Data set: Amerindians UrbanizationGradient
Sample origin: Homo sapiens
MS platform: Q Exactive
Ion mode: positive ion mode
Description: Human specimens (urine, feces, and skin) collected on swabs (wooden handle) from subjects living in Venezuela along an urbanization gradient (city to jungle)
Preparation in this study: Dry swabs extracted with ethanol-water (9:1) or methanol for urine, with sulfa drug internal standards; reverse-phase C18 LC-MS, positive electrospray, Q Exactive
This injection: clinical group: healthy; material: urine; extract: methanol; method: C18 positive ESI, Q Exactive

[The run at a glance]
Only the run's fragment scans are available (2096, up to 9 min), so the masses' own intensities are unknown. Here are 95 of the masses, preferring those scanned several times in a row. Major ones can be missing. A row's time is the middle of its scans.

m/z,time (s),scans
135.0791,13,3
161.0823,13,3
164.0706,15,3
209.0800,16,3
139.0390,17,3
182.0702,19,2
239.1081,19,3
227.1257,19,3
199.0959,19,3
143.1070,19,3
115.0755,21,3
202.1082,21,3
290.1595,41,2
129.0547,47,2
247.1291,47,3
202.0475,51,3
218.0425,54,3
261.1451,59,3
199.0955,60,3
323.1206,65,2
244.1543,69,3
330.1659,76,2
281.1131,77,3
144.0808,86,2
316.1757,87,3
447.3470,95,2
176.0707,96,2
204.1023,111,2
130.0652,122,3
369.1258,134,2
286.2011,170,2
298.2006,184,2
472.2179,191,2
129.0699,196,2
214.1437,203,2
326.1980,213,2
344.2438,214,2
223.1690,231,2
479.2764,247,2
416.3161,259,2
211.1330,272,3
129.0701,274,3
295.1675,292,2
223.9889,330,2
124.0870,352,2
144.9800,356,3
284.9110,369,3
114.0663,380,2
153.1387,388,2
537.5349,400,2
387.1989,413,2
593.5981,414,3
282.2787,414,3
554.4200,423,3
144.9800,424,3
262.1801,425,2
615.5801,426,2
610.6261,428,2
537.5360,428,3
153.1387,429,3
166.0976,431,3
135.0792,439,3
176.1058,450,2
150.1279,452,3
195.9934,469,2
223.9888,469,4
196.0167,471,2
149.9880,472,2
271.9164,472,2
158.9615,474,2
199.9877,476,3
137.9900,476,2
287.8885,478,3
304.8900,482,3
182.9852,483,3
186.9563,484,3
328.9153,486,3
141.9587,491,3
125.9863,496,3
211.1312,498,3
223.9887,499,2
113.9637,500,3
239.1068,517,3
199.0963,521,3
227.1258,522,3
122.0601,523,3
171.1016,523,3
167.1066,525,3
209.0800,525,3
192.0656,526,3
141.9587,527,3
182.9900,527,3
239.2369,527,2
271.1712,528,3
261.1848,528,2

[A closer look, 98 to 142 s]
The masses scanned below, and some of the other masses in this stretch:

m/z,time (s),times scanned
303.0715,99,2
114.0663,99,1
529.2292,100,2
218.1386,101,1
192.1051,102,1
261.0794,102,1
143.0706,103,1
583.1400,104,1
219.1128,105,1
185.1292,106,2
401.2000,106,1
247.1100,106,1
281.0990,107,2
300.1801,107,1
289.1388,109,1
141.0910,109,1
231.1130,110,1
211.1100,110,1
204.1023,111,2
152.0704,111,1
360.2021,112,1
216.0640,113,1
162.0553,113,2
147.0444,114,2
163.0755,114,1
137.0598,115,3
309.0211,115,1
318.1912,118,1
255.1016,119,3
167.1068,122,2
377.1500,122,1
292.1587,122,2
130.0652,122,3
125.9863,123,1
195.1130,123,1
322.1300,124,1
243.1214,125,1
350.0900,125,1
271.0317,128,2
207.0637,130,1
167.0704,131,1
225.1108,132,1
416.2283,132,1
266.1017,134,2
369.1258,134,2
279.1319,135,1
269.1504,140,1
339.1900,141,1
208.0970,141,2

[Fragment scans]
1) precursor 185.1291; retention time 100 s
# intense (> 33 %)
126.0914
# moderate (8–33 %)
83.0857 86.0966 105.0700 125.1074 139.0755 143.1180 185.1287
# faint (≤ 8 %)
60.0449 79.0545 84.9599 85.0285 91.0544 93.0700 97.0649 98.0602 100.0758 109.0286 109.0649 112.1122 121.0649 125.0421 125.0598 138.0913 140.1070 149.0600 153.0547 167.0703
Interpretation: Likely formula C9H16N2O2 ([M+H]+, ion C9H17N2O2+).
Possible structures for C9H16N2O2 [M+H]+ (probability):
  N-[3-(2-oxopyrrolidin-1-yl)propyl]acetamide, CC(=O)NCCCN1CCCC1=O 0.34
  not listed 0.66
Peaks:
  60.0449: C2H6NO+ (C7H11NO lost)
  83.0857: C6H11+ (C3H6N2O2 lost)
  85.0285: C4H5O2+ (C5H12N2 lost)
  86.0966: C5H12N+ (C4H5NO2 lost)
  91.0544: C7H7+
  93.0700: C7H9+ (C2H8N2O2 lost)
  98.0602: C5H8NO+ (C4H9NO lost)
  100.0758: C5H10NO+ (C4H7NO lost)
  105.0700: C8H9+
  109.0649: C7H9O+ (C2H8N2O lost)
  121.0649: C8H9O+
  125.0598: C7H9O2+ (C2H8N2 lost)
  125.1074: C7H13N2+ (C2H4O2 lost)
  126.0914: C7H12NO+ (C2H5NO lost)
  139.0755: C8H11O2+ (CH6N2 lost)
  140.1070: C8H14NO+ (CH3NO lost)
  143.1180: C7H15N2O+ (C2H2O lost)
  185.1287: C9H17N2O2+ precursor

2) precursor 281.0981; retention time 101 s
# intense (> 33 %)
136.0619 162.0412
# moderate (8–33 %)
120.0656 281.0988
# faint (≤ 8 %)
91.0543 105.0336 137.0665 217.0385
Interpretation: Tentatively 3-hydroxy-2-(7H-purin-6-ylcarbamoylamino)butanoic acid, CC(O)C(NC(=O)Nc1ncnc2nc[nH]c12)C(=O)O (C10H12N6O4, [M+H]+).
Possible structures for C10H12N6O4 [M+H]+ (probability):
  3-hydroxy-2-(7H-purin-6-ylcarbamoylamino)butanoic acid, CC(O)C(NC(=O)Nc1ncnc2nc[nH]c12)C(=O)O 0.66
  not listed 0.34
Peaks:
  120.0656: C4H10NO3+ (C6H3N5O lost)
  136.0619: C5H6N5+ (C5H7NO4 lost)
  162.0412: C6H4N5O+ (C4H9NO3 lost)
  281.0988: C10H13N6O4+ precursor

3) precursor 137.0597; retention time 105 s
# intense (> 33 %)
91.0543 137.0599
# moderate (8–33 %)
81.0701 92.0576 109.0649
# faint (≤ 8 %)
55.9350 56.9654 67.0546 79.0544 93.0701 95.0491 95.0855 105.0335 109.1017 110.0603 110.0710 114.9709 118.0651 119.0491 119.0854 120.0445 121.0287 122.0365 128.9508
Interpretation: The ion is C8H9O2+.
Peaks:
  67.0546: C5H7+ (C3H2O2 lost)
  79.0544: C6H7+ (C2H2O2 lost)
  81.0701: C6H9+ (C2O2 lost)
  91.0543: C7H7+ (CH2O2 lost)
  93.0701: C7H9+ (CO2 lost)
  95.0491: C6H7O+ (C2H2O lost)
  109.0649: C7H9O+ (CO lost)
  119.0491: C8H7O+ (H2O lost)
  137.0599: C8H9O2+ precursor

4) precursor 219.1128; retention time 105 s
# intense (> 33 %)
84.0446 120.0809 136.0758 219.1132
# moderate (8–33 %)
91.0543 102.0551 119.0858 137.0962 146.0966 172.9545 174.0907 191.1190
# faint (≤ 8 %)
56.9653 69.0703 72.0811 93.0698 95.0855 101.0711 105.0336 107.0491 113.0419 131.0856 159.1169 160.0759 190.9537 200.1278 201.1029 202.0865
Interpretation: Likely formula C12H14N2O2 ([M+H]+, ion C12H15N2O2+).
Possible structures for C12H14N2O2 [M+H]+ (probability):
  Cyclo(L-Phe-Ala), CC1NC(=O)C(Cc2ccccc2)NC1=O 0.07
  Primidone, CCC1(c2ccccc2)C(O)=NCN=C1O 0.03
  not listed 0.90
Peaks:
  69.0703: C5H9+ (C7H6N2O2 lost)
  72.0811: C4H10N+ (C8H5NO2 lost)
  84.0446: C4H6NO+ (C8H9NO lost)
  91.0543: C7H7+ (C5H8N2O2 lost)
  93.0698: C7H9+ (C5H6N2O2 lost)
  95.0855: C7H11+ (C5H4N2O2 lost)
  101.0711: C4H9N2O+ (C8H6O lost)
  102.0551: C4H8NO2+ (C8H7N lost)
  105.0336: C7H5O+ (C5H10N2O lost)
  107.0491: C7H7O+ (C5H8N2O lost)
  119.0858: C9H11+ (C3H4N2O2 lost)
  120.0809: C8H10N+ (C4H5NO2 lost)
  131.0856: C10H11+ (C2H4N2O2 lost)
  136.0758: C8H10NO+ (C4H5NO lost)
  137.0962: C9H13O+ (C3H2N2O lost)
  146.0966: C10H12N+ (C2H3NO2 lost)
  160.0759: C10H10NO+ (C2H5NO lost)
  174.0907: C11H12NO+ (CH3NO lost)
  191.1190: C11H15N2O+ (CO lost)
  201.1029: C12H13N2O+ (H2O lost)
  202.0865: C12H12NO2+ (NH3 lost)
  219.1132: C12H15N2O2+ precursor

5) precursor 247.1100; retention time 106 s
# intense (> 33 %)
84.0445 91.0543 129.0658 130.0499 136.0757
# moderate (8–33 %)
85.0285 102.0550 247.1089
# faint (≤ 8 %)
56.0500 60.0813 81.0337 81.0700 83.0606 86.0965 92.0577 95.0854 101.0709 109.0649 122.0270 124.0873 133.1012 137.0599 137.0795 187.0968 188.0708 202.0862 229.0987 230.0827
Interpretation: Likely formula C13H14N2O3 ([M+H]+, ion C13H15N2O3+).
Possible structures (probability):
  Phenylacetylglutamine, NC(=O)CCC(NC(=O)Cc1ccccc1)C(=O)O as [M+H-H2O]+ 0.08
  Antineoplaston A10, O=C1CCC(NC(=O)Cc2ccccc2)C(=O)N1 as [M+H]+ 0.05
  not listed 0.87
Peaks:
  81.0337: C5H5O+ (C8H10N2O2 lost)
  83.0606: C4H7N2+ (C9H8O3 lost)
  84.0445: C4H6NO+ (C9H9NO2 lost)
  85.0285: C4H5O2+ (C9H10N2O lost)
  91.0543: C7H7+ (C6H8N2O3 lost)
  101.0709: C4H9N2O+ (C9H6O2 lost)
  102.0550: C4H8NO2+ (C9H7NO lost)
  129.0658: C5H9N2O2+ (C8H6O lost)
  130.0499: C5H8NO3+ (C8H7N lost)
  136.0757: C8H10NO+ (C5H5NO2 lost)
  247.1089: C13H15N2O3+ precursor

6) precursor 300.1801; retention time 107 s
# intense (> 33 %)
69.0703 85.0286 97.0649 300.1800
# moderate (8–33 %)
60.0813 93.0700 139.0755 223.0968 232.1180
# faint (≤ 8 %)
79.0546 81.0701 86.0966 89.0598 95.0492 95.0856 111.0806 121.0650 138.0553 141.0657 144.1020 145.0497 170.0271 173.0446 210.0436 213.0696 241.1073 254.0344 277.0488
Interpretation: acylcarnitine; CAR 8:2;O; C15H25NO5; [M+H]+.
Peaks:
  60.0813: C3H10N+
  69.0703: C5H9+
  79.0546: C6H7+
  85.0286: C4H5O2+
  86.0966: C5H12N+
  89.0598: C4H9O2+
  93.0700: C7H9+
  95.0492: C6H7O+
  97.0649: C6H9O+
  111.0806: C7H11O+ (C8H15NO4 lost)
  121.0650: C8H9O+ (C7H17NO4 lost)
  138.0553: C7H8NO2+ (C8H18O3 lost)
  139.0755: C8H11O2+ (C7H15NO3 lost)
  144.1020: C7H14NO2+ (C8H12O3 lost)
  173.0446: C7H9O5+ (C8H17N lost)
  223.0968: C12H15O4+
  232.1180: C10H18NO5+ (C5H8 lost)
  241.1073: C12H17O5+ (C3H9N lost)
  300.1800: C15H26NO5+ precursor

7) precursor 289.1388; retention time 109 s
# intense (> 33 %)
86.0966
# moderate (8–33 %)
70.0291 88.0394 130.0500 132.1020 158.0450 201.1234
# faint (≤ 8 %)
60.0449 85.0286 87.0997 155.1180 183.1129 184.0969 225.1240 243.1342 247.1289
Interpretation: Likely formula C12H20N2O6 ([M+H]+, ion C12H21N2O6+). Class: Carboxylic acids and derivatives.
Peaks:
  70.0291: C3H4NO+
  86.0966: C5H12N+
  88.0394: C3H6NO2+
  130.0500: C5H8NO3+ (C7H13NO3 lost)
  132.1020: C6H14NO2+ (C6H7NO4 lost)
  155.1180: C8H15N2O+ (C4H6O5 lost)
  158.0450: C6H8NO4+ (C6H13NO2 lost)
  201.1234: C9H17N2O3+ (C3H4O3 lost)
  225.1240: C11H17N2O3+ (CH2O2 + H2O lost)
  247.1289: C10H19N2O5+ (C2H2O lost)

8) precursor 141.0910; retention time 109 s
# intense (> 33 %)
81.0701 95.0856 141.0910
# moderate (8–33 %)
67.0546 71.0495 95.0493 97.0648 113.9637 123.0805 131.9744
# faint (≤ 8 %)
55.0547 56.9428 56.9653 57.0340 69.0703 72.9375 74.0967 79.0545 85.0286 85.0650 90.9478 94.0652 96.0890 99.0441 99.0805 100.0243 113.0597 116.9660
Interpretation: The ion is C8H13O2+.
Peaks:
  55.0547: C4H7+ (C4H6O2 lost)
  57.0340: C3H5O+ (C5H8O lost)
  67.0546: C5H7+ (C3H6O2 lost)
  69.0703: C5H9+ (C3H4O2 lost)
  71.0495: C4H7O+ (C4H6O lost)
  79.0545: C6H7+ (C2H6O2 lost)
  81.0701: C6H9+ (C2H4O2 lost)
  85.0286: C4H5O2+ (C4H8 lost)
  85.0650: C5H9O+ (C3H4O lost)
  95.0493: C6H7O+ (C2H6O lost)
  95.0856: C7H11+ (CH2O2 lost)
  97.0648: C6H9O+ (C2H4O lost)
  99.0441: C5H7O2+ (C3H6 lost)
  99.0805: C6H11O+ (C2H2O lost)
  113.0597: C6H9O2+ (C2H4 lost)
  123.0805: C8H11O+ (H2O lost)
  141.0910: C8H13O2+ precursor

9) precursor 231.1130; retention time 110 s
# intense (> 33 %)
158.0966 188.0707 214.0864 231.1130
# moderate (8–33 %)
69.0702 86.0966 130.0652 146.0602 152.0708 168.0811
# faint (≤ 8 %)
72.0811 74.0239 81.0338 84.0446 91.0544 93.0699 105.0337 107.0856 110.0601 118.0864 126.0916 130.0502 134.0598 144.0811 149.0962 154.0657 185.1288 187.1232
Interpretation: Level 3: C13H14N2O2 | [M+H]+ | Tetrahydroharman-3-carboxylic acid or isomer | CC1NC(C(=O)O)Cc2c1[nH]c1ccccc21. Belongs to Alkaloids and derivatives / Harmala alkaloids.
Peaks:
  74.0239: C2H4NO2+ (C11H11N lost)
  130.0652: C9H8N+ (C4H7NO2 lost)
  144.0811: C10H10N+ (C3H5NO2 lost)
  146.0602: C9H8NO+ (C4H7NO lost)
  154.0657: C11H8N+ (C2H7NO2 lost)
  158.0966: C11H12N+ (C2H3NO2 lost)
  168.0811: C12H10N+ (CH5NO2 lost)
  187.1232: C12H15N2+ (CO2 lost)
  188.0707: C11H10NO2+ (C2H5N lost)
  214.0864: C13H12NO2+ (NH3 lost)
  231.1130: C13H15N2O2+ precursor

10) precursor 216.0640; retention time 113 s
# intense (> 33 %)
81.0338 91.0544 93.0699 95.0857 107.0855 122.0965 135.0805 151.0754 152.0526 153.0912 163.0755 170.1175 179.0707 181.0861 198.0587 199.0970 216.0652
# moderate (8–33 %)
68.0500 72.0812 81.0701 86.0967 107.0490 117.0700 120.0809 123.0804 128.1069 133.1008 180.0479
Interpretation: Fragments with one fitting formula: 135.0805 C9H11O+, 120.0809 C8H10N+, 117.0700 C9H9+, 107.0855 C8H11+, 93.0699 C7H9+, 91.0544 C7H7+, 81.0701 C6H9+, 81.0338 C5H5O+, 72.0812 C4H10N+, 68.0500 C4H6N+.

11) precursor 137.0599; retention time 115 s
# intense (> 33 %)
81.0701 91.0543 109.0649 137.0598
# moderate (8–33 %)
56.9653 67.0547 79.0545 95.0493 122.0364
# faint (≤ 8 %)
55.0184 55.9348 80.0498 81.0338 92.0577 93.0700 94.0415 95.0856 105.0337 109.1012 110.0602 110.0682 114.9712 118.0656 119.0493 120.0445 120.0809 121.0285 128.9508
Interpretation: The ion is C8H9O2+.
Peaks:
  67.0547: C5H7+ (C3H2O2 lost)
  79.0545: C6H7+ (C2H2O2 lost)
  81.0701: C6H9+ (C2O2 lost)
  91.0543: C7H7+ (CH2O2 lost)
  93.0700: C7H9+ (CO2 lost)
  95.0493: C6H7O+ (C2H2O lost)
  109.0649: C7H9O+ (CO lost)
  119.0493: C8H7O+ (H2O lost)
  122.0364: C7H6O2+•
  137.0598: C8H9O2+ precursor

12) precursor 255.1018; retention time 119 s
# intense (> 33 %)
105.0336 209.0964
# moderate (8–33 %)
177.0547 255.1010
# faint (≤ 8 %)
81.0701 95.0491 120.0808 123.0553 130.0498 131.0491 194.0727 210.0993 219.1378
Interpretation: Putatively Ketoprofen (C16H14O3, [M+H]+): CC(C(=O)O)c1cccc(C(=O)c2ccccc2)c1 Regioisomers cannot be ruled out by MS2. (Benzenoids / Benzene and substituted derivatives).
Peaks:
  105.0336: C7H5O+ benzoyl
  131.0491: C9H7O+ (C7H8O2 lost)
  177.0547: C10H9O3+ (C6H6 lost)
  209.0964: C15H13O+ (CH2O2 lost)
  255.1010: C16H15O3+ precursor

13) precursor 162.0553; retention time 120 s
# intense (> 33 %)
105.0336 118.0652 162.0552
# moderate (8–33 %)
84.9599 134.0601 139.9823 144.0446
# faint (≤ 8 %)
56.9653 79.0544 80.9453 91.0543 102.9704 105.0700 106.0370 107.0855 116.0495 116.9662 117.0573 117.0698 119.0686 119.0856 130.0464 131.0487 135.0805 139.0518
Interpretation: The ion is C9H8NO2+.
Possible structures (probability):
  2-phenyloxazol-5(4H)-one, O=C1CN=C(c2ccccc2)O1 as [M+H]+ 0.14
  Hippuric acid, O=C(O)CNC(=O)c1ccccc1 as [M+H-H2O]+ 0.05
  not listed 0.81
Peaks:
  91.0543: C7H7+ (C2HNO2 lost)
  105.0336: C7H5O+ (C2H3NO lost)
  116.0495: C8H6N+ (CH2O2 lost)
  118.0652: C8H8N+ (CO2 lost)
  134.0601: C8H8NO+ (CO lost)
  144.0446: C9H6NO+ (H2O lost)
  162.0552: C9H8NO2+ precursor

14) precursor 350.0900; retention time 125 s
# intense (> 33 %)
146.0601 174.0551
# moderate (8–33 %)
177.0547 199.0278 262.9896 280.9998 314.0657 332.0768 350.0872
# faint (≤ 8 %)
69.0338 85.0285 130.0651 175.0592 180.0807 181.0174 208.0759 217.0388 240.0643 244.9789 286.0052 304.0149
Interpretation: Fragments with one fitting formula: 85.0285 C4H5O2+. Candidate ion formulas, none certain: C13H20NO8S+, score 0.28.

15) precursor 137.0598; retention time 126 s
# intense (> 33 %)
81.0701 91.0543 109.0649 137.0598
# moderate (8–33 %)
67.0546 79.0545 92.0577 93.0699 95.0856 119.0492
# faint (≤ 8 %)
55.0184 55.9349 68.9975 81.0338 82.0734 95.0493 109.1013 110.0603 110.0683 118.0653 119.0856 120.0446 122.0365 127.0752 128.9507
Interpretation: The ion is C8H9O2+.
Peaks:
  55.0184: C3H3O+ (C5H6O lost)
  67.0546: C5H7+ (C3H2O2 lost)
  79.0545: C6H7+ (C2H2O2 lost)
  81.0338: C5H5O+ (C3H4O lost)
  81.0701: C6H9+ (C2O2 lost)
  91.0543: C7H7+ (CH2O2 lost)
  93.0699: C7H9+ (CO2 lost)
  95.0493: C6H7O+ (C2H2O lost)
  109.0649: C7H9O+ (CO lost)
  119.0492: C8H7O+ (H2O lost)
  137.0598: C8H9O2+ precursor

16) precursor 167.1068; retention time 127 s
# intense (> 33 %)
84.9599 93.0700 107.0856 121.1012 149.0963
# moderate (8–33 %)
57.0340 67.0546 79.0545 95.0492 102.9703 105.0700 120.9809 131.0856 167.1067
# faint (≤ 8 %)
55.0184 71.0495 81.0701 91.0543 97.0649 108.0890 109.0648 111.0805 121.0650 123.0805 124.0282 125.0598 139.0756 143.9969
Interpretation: The ion is C10H15O2+.
Peaks:
  55.0184: C3H3O+ (C7H12O lost)
  57.0340: C3H5O+ (C7H10O lost)
  67.0546: C5H7+ (C5H8O2 lost)
  79.0545: C6H7+ (C4H8O2 lost)
  81.0701: C6H9+ (C4H6O2 lost)
  91.0543: C7H7+ (C3H8O2 lost)
  93.0700: C7H9+ (C3H6O2 lost)
  95.0492: C6H7O+ (C4H8O lost)
  97.0649: C6H9O+ (C4H6O lost)
  105.0700: C8H9+ (C2H6O2 lost)
  107.0856: C8H11+ (C2H4O2 lost)
  121.0650: C8H9O+ (C2H6O lost)
  121.1012: C9H13+ (CH2O2 lost)
  123.0805: C8H11O+ (C2H4O lost)
  131.0856: C10H11+ (2 H2O lost)
  139.0756: C8H11O2+ (C2H4 lost)
  149.0963: C10H13O+ (H2O lost)
  167.1067: C10H15O2+ precursor

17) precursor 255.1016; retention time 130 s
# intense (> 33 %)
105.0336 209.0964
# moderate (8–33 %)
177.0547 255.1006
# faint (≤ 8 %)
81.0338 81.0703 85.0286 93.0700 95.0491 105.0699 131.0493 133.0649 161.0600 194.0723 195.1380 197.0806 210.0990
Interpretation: Formula C16H14O3, ion [M+H]+. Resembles Ketoprofen (CC(C(=O)O)c1cccc(C(=O)c2ccccc2)c1) but not peak for peak; possibly an isomer. Compound class: Benzenoids > Benzene and substituted derivatives.
Peaks:
  93.0700: C7H9+ (C9H6O3 lost)
  95.0491: C6H7O+ (C10H8O2 lost)
  105.0336: C7H5O+ (C9H10O2 lost)
  131.0493: C9H7O+ (C7H8O2 lost)
  177.0547: C10H9O3+ (C6H6 lost)
  209.0964: C15H13O+ (CH2O2 lost)
  255.1006: C16H15O3+ precursor

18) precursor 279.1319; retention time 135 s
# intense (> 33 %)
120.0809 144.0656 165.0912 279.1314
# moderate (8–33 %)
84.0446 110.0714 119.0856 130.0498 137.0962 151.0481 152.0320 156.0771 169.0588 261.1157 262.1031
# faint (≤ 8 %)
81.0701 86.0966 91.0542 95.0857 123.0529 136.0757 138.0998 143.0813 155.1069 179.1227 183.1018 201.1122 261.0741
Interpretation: Likely formula C12H20N2O4 ([M+Na]+, ion C12H20N2NaO4+). Class: Carboxylic acids and derivatives.
Peaks:
  81.0701: C6H9+ (C6H11N2NaO4 lost)
  84.0446: C4H6NO+ (C8H14NNaO3 lost)
  86.0966: C5H12N+ (C7H8NNaO4 lost)
  91.0542: C7H7+ (C5H13N2NaO4 lost)
  95.0857: C7H11+ (C5H9N2NaO4 lost)
  119.0856: C9H11+ (C3H9N2NaO4 lost)
  120.0809: C8H10N+ (C4H10NNaO4 lost)
  123.0529: C4H8N2NaO+ (C8H12O3 lost)
  130.0498: C5H8NO3+ (C7H12NNaO lost)
  136.0757: C8H10NO+ (C4H10NNaO3 lost)
  137.0962: C9H13O+ (C3H7N2NaO3 lost)
  143.0813: C6H11N2O2+ (C6H9NaO2 lost)
  144.0656: C6H10NO3+ (C6H10NNaO lost)
  151.0481: C5H8N2NaO2+ (C7H12O2 lost)
  152.0320: C5H7NNaO3+ (C7H13NO lost)
  155.1069: C9H15O2+ (C3H5N2NaO2 lost)
  165.0912: C10H13O2+ (C2H7N2NaO2 lost)
  169.0588: C5H10N2NaO3+ (C7H10O lost)
  183.1018: C10H15O3+ (C2H5N2NaO lost)
  201.1122: C10H17O4+ (C2H3N2Na lost)
  279.1314: C12H20N2NaO4+ precursor

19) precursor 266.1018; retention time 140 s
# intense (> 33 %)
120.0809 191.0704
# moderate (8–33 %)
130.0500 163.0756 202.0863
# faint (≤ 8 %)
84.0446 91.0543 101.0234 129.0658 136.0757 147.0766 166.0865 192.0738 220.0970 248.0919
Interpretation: Likely formula C13H15NO5 ([M+H]+, ion C13H16NO5+). Class: Carboxylic acids and derivatives.
Possible structures for C13H15NO5 [M+H]+ (probability):
  N-succinyl-phenylalanine, O=C(O)CCC(=O)NC(Cc1ccccc1)C(=O)O 0.47
  not listed 0.53
Peaks:
  84.0446: C4H6NO+ (C9H10O4 lost)
  91.0543: C7H7+ (C6H9NO5 lost)
  101.0234: C4H5O3+ (C9H11NO2 lost)
  120.0809: C8H10N+ (C5H6O5 lost)
  130.0500: C5H8NO3+ (C8H8O2 lost)
  163.0756: C10H11O2+ (C3H5NO3 lost)
  166.0865: C9H12NO2+ (C4H4O3 lost)
  191.0704: C11H11O3+ (C2H5NO2 lost)
  202.0863: C12H12NO2+ (CH2O2 + H2O lost)

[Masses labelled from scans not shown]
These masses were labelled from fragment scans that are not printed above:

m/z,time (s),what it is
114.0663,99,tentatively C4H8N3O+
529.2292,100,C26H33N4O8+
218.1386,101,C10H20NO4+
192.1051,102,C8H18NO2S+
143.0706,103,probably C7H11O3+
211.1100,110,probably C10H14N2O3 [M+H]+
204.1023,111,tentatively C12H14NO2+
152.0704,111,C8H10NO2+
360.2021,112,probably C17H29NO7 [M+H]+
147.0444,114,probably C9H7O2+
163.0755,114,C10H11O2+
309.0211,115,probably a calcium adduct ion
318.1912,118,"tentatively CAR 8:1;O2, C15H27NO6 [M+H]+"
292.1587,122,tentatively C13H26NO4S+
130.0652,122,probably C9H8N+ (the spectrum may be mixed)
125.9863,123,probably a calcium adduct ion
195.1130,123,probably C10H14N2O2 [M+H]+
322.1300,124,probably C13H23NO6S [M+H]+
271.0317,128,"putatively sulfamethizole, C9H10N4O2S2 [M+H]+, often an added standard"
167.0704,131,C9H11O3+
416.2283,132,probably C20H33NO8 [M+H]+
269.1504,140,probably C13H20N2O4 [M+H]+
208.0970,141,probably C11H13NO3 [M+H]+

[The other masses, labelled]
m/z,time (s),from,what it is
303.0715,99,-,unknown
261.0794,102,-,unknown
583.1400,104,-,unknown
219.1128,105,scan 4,probably C12H14N2O2 [M+H]+
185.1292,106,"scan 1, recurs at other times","probably C9H16N2O2 [M+H]+ (perhaps background, or a peak's tail)"
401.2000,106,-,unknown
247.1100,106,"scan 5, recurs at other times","probably C13H14N2O3 [M+H]+ (perhaps background, or a peak's tail)"
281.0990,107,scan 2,"tentatively 3-hydroxy-2-(7H-purin-6-ylcarbamoylamino)butanoic acid, C10H12N6O4 [M+H]+"
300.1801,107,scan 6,"CAR 8:2;O, C15H25NO5 [M+H]+"
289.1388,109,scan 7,probably C12H20N2O6 [M+H]+
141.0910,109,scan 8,C8H13O2+
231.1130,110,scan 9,"tentatively Tetrahydroharman-3-carboxylic acid or an isomer, C13H14N2O2 [M+H]+"
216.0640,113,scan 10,unknown
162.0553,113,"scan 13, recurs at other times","C9H8NO2+ (perhaps background, or a peak's tail)"
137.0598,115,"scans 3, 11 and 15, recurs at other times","C8H9O2+ (perhaps background, or a peak's tail)"
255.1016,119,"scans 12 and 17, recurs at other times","putatively Ketoprofen, C16H14O3 [M+H]+ (perhaps background, or a peak's tail)"
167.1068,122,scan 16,C10H15O2+
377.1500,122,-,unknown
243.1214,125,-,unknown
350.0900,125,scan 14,unknown
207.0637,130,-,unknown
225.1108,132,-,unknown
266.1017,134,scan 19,probably C13H15NO5 [M+H]+
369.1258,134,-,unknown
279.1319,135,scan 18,probably C12H20N2O4 [M+Na]+
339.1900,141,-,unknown